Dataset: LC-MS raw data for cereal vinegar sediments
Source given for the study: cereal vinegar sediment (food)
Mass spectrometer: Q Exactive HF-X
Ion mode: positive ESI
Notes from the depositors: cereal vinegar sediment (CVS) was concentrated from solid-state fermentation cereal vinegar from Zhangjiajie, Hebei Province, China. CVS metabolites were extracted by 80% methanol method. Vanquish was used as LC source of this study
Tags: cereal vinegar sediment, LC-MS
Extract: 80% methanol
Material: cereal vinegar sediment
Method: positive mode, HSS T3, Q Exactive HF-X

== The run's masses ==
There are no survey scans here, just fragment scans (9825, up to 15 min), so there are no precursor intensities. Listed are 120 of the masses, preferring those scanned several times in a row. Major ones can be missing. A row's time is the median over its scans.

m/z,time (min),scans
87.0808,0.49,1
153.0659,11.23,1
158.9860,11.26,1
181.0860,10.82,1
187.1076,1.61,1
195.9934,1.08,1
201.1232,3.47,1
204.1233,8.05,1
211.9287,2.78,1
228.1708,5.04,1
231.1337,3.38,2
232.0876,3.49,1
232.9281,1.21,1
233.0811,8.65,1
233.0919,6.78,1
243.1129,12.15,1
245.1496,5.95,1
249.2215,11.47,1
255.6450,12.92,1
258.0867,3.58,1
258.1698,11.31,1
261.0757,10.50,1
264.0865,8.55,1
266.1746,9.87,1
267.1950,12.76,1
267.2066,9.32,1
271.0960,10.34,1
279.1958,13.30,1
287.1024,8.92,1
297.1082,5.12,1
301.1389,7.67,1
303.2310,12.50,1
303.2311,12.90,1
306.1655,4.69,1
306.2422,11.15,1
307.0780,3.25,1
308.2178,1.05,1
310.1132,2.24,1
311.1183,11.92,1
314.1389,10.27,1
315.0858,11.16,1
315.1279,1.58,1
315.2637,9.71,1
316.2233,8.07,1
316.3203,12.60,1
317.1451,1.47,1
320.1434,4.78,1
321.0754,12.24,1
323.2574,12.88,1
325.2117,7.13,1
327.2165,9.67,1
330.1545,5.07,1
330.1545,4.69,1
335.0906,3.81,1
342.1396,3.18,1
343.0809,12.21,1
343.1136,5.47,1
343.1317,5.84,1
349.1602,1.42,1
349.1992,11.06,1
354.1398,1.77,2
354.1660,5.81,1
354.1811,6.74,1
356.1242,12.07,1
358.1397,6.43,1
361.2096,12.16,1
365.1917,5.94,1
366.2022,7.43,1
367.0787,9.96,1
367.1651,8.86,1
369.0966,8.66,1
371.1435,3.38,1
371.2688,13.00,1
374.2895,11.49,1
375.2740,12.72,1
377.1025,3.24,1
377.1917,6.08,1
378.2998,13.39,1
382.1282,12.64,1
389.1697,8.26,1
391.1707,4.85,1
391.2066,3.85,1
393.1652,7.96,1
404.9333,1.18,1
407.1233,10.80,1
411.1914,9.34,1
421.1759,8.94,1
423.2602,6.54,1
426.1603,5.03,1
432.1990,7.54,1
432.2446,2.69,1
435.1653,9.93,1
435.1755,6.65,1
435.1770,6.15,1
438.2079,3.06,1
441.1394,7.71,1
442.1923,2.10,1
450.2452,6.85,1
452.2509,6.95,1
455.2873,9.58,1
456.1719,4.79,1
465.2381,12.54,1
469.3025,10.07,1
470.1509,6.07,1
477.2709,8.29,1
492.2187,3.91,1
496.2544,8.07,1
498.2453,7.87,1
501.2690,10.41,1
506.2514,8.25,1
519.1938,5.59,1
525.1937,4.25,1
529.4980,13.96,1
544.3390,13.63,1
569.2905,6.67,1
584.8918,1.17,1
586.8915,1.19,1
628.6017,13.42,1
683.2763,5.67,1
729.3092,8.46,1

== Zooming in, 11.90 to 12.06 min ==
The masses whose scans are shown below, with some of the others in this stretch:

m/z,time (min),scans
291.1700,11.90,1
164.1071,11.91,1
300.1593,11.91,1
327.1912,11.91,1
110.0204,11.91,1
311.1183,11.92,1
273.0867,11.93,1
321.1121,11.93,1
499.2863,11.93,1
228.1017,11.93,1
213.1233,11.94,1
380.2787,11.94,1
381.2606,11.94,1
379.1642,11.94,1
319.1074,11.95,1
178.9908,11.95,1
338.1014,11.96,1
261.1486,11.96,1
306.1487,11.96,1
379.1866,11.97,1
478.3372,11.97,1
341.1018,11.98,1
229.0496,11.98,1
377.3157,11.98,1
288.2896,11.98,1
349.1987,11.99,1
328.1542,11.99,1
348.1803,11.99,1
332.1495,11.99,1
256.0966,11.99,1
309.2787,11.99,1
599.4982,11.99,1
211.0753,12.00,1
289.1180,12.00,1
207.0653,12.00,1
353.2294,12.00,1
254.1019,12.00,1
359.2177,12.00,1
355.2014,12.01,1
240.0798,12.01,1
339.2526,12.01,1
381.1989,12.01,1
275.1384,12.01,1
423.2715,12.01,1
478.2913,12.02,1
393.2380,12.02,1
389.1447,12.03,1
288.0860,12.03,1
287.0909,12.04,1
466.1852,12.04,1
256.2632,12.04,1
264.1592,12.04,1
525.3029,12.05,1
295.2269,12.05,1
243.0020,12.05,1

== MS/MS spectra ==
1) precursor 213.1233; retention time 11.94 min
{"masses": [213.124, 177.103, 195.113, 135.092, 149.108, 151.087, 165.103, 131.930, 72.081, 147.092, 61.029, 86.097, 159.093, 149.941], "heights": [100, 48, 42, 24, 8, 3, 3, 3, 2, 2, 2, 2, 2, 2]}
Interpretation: C10H17N2O3+; most likely C10H16N2O3 as [M+H]+. No structure assigned. Class: Diazines.
Peak assignments:
- m/z 213.124 precursor
- m/z 195.113 C10H15N2O2+
- m/z 177.103 C10H13N2O+
- m/z 165.103 C9H13N2O+
- m/z 151.087 C8H11N2O+
- m/z 149.108 C9H13N2+
- m/z 147.092 C9H11N2+
- m/z 135.092 C8H11N2+
- m/z 72.081 C4H10N+
Candidates for C10H16N2O3 [M+H]+, with the chance of each:
- 8% Cc1cnc(C)c(CC(O)C(O)CO)n1 (in silico)
- 7% 4-(5,6-dimethylpyrazin-2-yl)butane-1,2,3-triol, Cc1ncc(CC(O)C(O)CO)nc1C
- 4% Cc1cnc(CC(O)C(O)CO)c(C)n1 (in silico)
- 81% none of these

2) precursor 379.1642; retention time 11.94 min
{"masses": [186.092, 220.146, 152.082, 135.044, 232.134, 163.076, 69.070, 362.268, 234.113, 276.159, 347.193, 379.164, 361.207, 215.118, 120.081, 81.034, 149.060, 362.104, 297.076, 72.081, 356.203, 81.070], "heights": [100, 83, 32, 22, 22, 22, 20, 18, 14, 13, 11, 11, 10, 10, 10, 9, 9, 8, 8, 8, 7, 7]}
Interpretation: By mass alone: 152.082 C7H10N3O+, 120.081 C8H10N+, 81.070 C6H9+, 81.034 C5H5O+, 72.081 C4H10N+, 69.070 C5H9+. Candidate ion formulas, none certain: C14H27N4O6S+ 0.09. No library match.

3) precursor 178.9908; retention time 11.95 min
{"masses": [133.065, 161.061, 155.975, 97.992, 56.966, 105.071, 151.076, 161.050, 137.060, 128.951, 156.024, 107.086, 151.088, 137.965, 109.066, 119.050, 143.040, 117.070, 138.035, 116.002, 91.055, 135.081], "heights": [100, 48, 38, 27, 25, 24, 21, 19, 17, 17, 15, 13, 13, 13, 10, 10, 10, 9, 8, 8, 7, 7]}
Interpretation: Formula: undetermined. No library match.

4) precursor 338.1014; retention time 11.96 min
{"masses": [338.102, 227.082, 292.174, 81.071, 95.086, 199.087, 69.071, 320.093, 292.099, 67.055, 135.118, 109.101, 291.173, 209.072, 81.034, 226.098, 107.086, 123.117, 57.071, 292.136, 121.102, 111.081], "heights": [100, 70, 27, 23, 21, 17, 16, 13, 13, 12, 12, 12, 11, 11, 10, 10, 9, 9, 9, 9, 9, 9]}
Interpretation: Neutral losses: H2O to 320.093. By mass alone: 135.118 C10H15+, 123.117 C9H15+, 121.102 C9H13+, 111.081 C7H11O+, 109.101 C8H13+, 107.086 C8H11+, 95.086 C7H11+, 81.071 C6H9+, 81.034 C5H5O+, 69.071 C5H9+, 67.055 C5H7+, 57.071 C4H9+. Formula: undetermined. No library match.

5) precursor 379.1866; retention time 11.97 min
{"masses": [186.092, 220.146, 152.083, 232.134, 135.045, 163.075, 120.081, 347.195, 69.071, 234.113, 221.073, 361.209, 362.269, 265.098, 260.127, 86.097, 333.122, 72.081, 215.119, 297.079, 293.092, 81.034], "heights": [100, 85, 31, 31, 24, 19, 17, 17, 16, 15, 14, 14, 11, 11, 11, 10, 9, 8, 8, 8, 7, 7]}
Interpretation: By mass alone: 152.083 C7H10N3O+, 120.081 C8H10N+, 86.097 C5H12N+, 81.034 C5H5O+, 72.081 C4H10N+, 69.071 C5H9+. Commonly read as 120.081 (phenylalanine immonium), though other structures fit. Formula: undetermined. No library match.

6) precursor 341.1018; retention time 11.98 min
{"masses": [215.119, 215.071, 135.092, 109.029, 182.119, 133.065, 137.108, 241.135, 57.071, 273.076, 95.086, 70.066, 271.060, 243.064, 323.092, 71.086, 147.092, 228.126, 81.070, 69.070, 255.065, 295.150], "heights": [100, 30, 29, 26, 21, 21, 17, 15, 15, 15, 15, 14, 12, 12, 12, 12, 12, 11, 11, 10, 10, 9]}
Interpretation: Neutral losses: H2O to 323.092. By mass alone: 147.092 C9H11N2+, 137.108 C8H13N2+, 135.092 C8H11N2+, 109.029 C6H5O2+, 95.086 C7H11+, 81.070 C6H9+, 71.086 C5H11+, 70.066 C4H8N+, 69.070 C5H9+, 57.071 C4H9+. Formula: undetermined. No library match.

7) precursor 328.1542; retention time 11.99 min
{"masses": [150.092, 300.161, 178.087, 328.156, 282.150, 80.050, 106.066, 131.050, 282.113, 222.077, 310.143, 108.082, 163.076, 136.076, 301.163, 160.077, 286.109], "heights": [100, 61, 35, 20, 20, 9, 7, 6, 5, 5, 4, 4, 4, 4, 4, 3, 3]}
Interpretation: The ion is C19H22NO4+.
Peak assignments:
- m/z 328.156 precursor
- m/z 300.161 C18H22NO3+
- m/z 282.150 C18H20NO2+
- m/z 282.113 C17H16NO3+
- m/z 222.077 C11H12NO4+
- m/z 178.087 C10H12NO2+
- m/z 163.076 C10H11O2+
- m/z 150.092 C9H12NO+
- m/z 131.050 C9H7O+
- m/z 108.082 C7H10N+
- m/z 106.066 C7H8N+
- m/z 80.050 C5H6N+

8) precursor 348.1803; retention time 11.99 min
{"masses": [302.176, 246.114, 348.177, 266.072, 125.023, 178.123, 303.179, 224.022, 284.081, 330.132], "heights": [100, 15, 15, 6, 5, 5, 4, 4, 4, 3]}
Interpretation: C19H26NO5+; most likely C19H25NO5 as [M+H]+. No structure assigned. Class: Carboxylic acids and derivatives.
Peak assignments:
- m/z 302.176 C18H24NO3+
- m/z 246.114 C14H16NO3+
- m/z 178.123 C11H16NO+
- m/z 125.023 C6H5O3+

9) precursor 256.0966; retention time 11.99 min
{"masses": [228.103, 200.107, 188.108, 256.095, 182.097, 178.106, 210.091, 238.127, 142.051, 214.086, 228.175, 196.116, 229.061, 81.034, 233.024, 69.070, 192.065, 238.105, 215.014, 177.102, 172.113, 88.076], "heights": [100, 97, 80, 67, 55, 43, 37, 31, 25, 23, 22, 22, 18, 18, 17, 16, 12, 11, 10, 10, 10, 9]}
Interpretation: The ion is C15H14NO3+.
Peak assignments:
- m/z 228.103 C14H14NO2+
- m/z 214.086 C13H12NO2+
- m/z 200.107 C13H14NO+
- m/z 182.097 C13H12N+
- m/z 172.113 C12H14N+
- m/z 142.051 C6H8NO3+
- m/z 81.034 C5H5O+
- m/z 69.070 C5H9+

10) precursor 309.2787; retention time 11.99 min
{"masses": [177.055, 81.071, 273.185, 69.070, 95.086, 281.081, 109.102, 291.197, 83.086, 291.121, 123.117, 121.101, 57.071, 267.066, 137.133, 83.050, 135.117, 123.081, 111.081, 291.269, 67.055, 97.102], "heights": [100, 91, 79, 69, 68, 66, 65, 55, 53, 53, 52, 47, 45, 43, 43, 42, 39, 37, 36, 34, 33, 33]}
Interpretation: Neutral losses: H2O to 291.269. By mass alone: 137.133 C10H17+, 135.117 C10H15+, 123.117 C9H15+, 121.101 C9H13+, 111.081 C7H11O+, 109.102 C8H13+, 97.102 C7H13+, 95.086 C7H11+, 83.086 C6H11+, 83.050 C5H7O+, 81.071 C6H9+, 69.070 C5H9+, 67.055 C5H7+, 57.071 C4H9+. Formula: undetermined. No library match.

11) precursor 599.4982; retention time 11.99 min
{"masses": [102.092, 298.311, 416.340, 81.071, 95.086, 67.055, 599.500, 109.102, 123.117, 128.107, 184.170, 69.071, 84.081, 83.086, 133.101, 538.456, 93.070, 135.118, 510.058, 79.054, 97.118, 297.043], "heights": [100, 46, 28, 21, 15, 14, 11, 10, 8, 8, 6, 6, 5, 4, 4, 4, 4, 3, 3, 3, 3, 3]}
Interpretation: By mass alone: 128.107 C7H14NO+, 123.117 C9H15+, 109.102 C8H13+, 102.092 C5H12NO+, 95.086 C7H11+, 81.071 C6H9+, 69.071 C5H9+, 67.055 C5H7+. Candidate ion formulas, none certain: C34H67N2O6+ 0.43. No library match.

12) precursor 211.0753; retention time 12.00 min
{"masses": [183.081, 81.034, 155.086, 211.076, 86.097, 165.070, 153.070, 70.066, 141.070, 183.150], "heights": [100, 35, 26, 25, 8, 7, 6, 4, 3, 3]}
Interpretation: The ion is C14H11O2+.
Peak assignments:
- m/z 211.076 precursor
- m/z 183.081 C13H11O+
- m/z 165.070 C13H9+
- m/z 155.086 C12H11+
- m/z 153.070 C12H9+
- m/z 81.034 C5H5O+

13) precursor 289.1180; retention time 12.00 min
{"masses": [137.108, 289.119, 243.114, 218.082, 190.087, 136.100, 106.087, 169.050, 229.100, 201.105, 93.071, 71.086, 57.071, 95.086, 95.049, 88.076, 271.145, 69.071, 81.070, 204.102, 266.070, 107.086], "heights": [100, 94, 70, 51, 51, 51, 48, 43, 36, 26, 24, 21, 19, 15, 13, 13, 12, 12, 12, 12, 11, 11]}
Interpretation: Best formula C15H16N2O4 as [M+H]+; not identified further.
Peak assignments:
- m/z 289.119 precursor
- m/z 243.114 C14H15N2O2+
- m/z 218.082 C12H12NO3+
- m/z 190.087 C11H12NO2+
- m/z 169.050 C8H9O4+
- m/z 137.108 C8H13N2+
- m/z 136.100 C8H12N2+•
- m/z 107.086 C8H11+
- m/z 95.086 C7H11+
- m/z 95.049 C6H7O+
- m/z 93.071 C7H9+
- m/z 88.076 C4H10NO+
- m/z 81.070 C6H9+
- m/z 71.086 C5H11+
- m/z 69.071 C5H9+
- m/z 57.071 C4H9+

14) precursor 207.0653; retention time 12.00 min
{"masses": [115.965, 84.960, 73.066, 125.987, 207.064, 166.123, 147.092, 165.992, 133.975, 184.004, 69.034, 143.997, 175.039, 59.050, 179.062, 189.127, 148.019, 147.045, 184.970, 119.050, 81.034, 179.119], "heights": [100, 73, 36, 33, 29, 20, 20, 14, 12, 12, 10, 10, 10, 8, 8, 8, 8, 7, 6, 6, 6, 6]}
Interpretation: Tentative composition C11H11O4+. Some main peaks are unassigned, so the spectrum may be mixed.

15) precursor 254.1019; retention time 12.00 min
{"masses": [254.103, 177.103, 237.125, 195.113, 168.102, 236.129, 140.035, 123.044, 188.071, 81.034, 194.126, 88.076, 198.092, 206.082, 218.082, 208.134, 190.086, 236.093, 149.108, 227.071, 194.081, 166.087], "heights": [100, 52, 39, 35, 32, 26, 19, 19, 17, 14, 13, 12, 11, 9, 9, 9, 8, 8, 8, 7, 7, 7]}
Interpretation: Tentative composition C12H16NO5+. This ion alone may not settle the call.

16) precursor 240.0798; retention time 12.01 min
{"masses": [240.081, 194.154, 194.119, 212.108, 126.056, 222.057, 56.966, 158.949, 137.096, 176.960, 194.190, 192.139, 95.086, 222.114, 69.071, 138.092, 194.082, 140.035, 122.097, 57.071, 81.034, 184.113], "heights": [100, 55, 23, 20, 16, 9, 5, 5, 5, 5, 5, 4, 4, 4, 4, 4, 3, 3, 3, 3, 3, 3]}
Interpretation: By mass alone: 138.092 C8H12NO+, 126.056 C6H8NO2+, 122.097 C8H12N+, 95.086 C7H11+, 81.034 C5H5O+, 69.071 C5H9+, 57.071 C4H9+. Formula: undetermined. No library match.

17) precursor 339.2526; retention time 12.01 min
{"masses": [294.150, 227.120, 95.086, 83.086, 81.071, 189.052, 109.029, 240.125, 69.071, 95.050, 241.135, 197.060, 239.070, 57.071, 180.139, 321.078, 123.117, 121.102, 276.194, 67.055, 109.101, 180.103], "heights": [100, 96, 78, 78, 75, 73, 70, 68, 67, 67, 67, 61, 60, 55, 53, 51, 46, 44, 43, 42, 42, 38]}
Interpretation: By mass alone: 123.117 C9H15+, 121.102 C9H13+, 109.101 C8H13+, 109.029 C6H5O2+, 95.086 C7H11+, 95.050 C6H7O+, 83.086 C6H11+, 81.071 C6H9+, 69.071 C5H9+, 67.055 C5H7+, 57.071 C4H9+. Formula: undetermined. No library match.

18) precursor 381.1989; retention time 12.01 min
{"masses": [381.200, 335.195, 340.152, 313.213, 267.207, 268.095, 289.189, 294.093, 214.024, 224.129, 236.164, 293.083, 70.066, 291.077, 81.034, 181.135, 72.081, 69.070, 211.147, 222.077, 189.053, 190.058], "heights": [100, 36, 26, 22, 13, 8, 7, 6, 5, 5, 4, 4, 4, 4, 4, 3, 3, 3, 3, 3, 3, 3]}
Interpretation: C17H30N2NaO6+; most likely C17H30N2O6 as [M+Na]+. No structure assigned. This ion alone may not settle the call.
Peak assignments:
- m/z 381.200 precursor
- m/z 335.195 C16H28N2NaO4+
- m/z 313.213 C16H29N2O4+
- m/z 289.189 C15H26N2NaO2+
- m/z 267.207 C13H28N2NaO2+
- m/z 236.164 C12H23NNaO2+
- m/z 224.129 C12H18NO3+
- m/z 189.053 C9H10NaO3+
- m/z 181.135 C10H17N2O+
- m/z 81.034 C5H5O+
- m/z 72.081 C4H10N+
- m/z 70.066 C4H8N+
- m/z 69.070 C5H9+

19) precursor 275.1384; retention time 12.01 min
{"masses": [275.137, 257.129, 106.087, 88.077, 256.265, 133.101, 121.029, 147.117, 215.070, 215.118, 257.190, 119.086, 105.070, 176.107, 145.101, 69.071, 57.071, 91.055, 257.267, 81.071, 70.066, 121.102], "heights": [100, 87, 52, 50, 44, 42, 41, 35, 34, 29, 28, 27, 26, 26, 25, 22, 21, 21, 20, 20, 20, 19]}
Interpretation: Ion C15H19N2O3+; neutral C15H18N2O3, RDBE 8; structure open.
Peak assignments:
- m/z 257.129 C15H17N2O2+
- m/z 215.118 C13H15N2O+
- m/z 176.107 C11H14NO+
- m/z 147.117 C11H15+
- m/z 145.101 C11H13+
- m/z 133.101 C10H13+
- m/z 121.102 C9H13+
- m/z 121.029 C7H5O2+
- m/z 119.086 C9H11+
- m/z 106.087 C4H12NO2+
- m/z 105.070 C8H9+
- m/z 91.055 C7H7+
- m/z 88.077 C4H10NO+
- m/z 81.071 C6H9+
- m/z 70.066 C4H8N+
- m/z 69.071 C5H9+
- m/z 57.071 C4H9+

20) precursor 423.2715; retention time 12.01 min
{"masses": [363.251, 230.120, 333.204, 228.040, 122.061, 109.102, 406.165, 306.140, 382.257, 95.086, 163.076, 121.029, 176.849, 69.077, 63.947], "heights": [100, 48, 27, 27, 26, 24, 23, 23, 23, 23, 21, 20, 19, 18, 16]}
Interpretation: Neutral losses: C2H4O2 to 363.251. By mass alone: 122.061 C7H8NO+, 109.102 C8H13+, 95.086 C7H11+. Formula: undetermined. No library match.

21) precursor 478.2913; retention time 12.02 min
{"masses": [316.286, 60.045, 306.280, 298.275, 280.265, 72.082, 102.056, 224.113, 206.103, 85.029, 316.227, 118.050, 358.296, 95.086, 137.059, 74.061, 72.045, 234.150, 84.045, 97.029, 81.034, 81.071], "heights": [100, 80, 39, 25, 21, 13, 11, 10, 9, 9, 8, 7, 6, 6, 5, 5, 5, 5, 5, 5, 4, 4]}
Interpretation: By mass alone: 118.050 C4H8NO3+, 102.056 C4H8NO2+, 95.086 C7H11+, 85.029 C4H5O2+, 74.061 C3H8NO+, 72.082 C4H10N+, 72.045 C3H6NO+, 60.045 C2H6NO+. Candidate ion formulas, none certain: C25H40N3O6+ 0.42; C23H45NO7P+ 0.08. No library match.

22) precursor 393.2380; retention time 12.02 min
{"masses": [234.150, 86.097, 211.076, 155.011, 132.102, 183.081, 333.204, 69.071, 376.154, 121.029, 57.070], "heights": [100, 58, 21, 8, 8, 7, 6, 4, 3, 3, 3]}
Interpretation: Candidate ion formulas, none certain: C21H33N2O5+ 0.83. Top candidate: [M+H]+ of C21H32N2O5. Under C21H33N2O5+: fragments: 234.150 C14H20NO2+, 211.076 C14H11O2+, 183.081 C13H11O+, 132.102 C6H14NO2+, 86.097 C5H12N+. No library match.

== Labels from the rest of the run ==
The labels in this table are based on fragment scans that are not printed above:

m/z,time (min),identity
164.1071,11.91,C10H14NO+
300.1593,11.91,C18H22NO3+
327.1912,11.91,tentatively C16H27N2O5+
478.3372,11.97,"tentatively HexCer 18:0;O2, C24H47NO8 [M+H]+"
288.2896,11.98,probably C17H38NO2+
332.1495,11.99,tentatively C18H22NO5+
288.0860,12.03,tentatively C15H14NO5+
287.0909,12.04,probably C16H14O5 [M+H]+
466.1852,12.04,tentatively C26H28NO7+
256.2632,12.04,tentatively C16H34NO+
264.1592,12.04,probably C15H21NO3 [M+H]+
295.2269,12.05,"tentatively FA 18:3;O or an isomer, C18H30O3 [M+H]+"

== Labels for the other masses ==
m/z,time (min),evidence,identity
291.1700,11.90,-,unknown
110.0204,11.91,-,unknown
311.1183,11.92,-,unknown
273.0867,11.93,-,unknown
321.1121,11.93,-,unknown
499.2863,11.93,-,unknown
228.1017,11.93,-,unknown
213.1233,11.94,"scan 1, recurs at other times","probably C10H16N2O3 [M+H]+ (perhaps background, or a peak's tail)"
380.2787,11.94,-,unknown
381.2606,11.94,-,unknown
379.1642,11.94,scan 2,unknown
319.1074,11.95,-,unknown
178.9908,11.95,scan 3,unknown
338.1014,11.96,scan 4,unknown
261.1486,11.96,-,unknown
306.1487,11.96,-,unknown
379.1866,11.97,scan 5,unknown
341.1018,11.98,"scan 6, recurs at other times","unknown (perhaps background, or a peak's tail)"
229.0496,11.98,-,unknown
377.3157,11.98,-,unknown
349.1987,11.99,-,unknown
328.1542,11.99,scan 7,C19H22NO4+
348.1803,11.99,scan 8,probably C19H25NO5 [M+H]+
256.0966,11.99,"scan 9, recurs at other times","C15H14NO3+ (perhaps background, or a peak's tail)"
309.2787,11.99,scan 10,unknown
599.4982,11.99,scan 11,unknown
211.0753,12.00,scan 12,C14H11O2+
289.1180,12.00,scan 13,probably C15H16N2O4 [M+H]+
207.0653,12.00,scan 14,tentatively C11H11O4+ (the spectrum may be mixed)
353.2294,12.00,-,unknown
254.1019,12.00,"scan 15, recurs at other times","tentatively C12H16NO5+ (perhaps background, or a peak's tail)"
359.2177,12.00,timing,probably [M+H]+ of the molecule that gives 381.1989 (C17H30N2O6)
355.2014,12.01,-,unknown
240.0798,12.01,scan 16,unknown
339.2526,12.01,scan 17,unknown
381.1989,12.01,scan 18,probably C17H30N2O6 [M+Na]+
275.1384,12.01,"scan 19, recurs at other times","C15H19N2O3+ (perhaps background, or a peak's tail)"
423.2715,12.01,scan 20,unknown
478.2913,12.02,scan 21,unknown
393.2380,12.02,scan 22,unknown
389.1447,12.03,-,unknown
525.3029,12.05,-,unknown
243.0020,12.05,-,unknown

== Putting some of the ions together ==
- At 12.01 min, 2 masses probably come from one molecule, C17H30N2O6: 381.1989 [M+Na]+ and 359.2177 [M+H]+.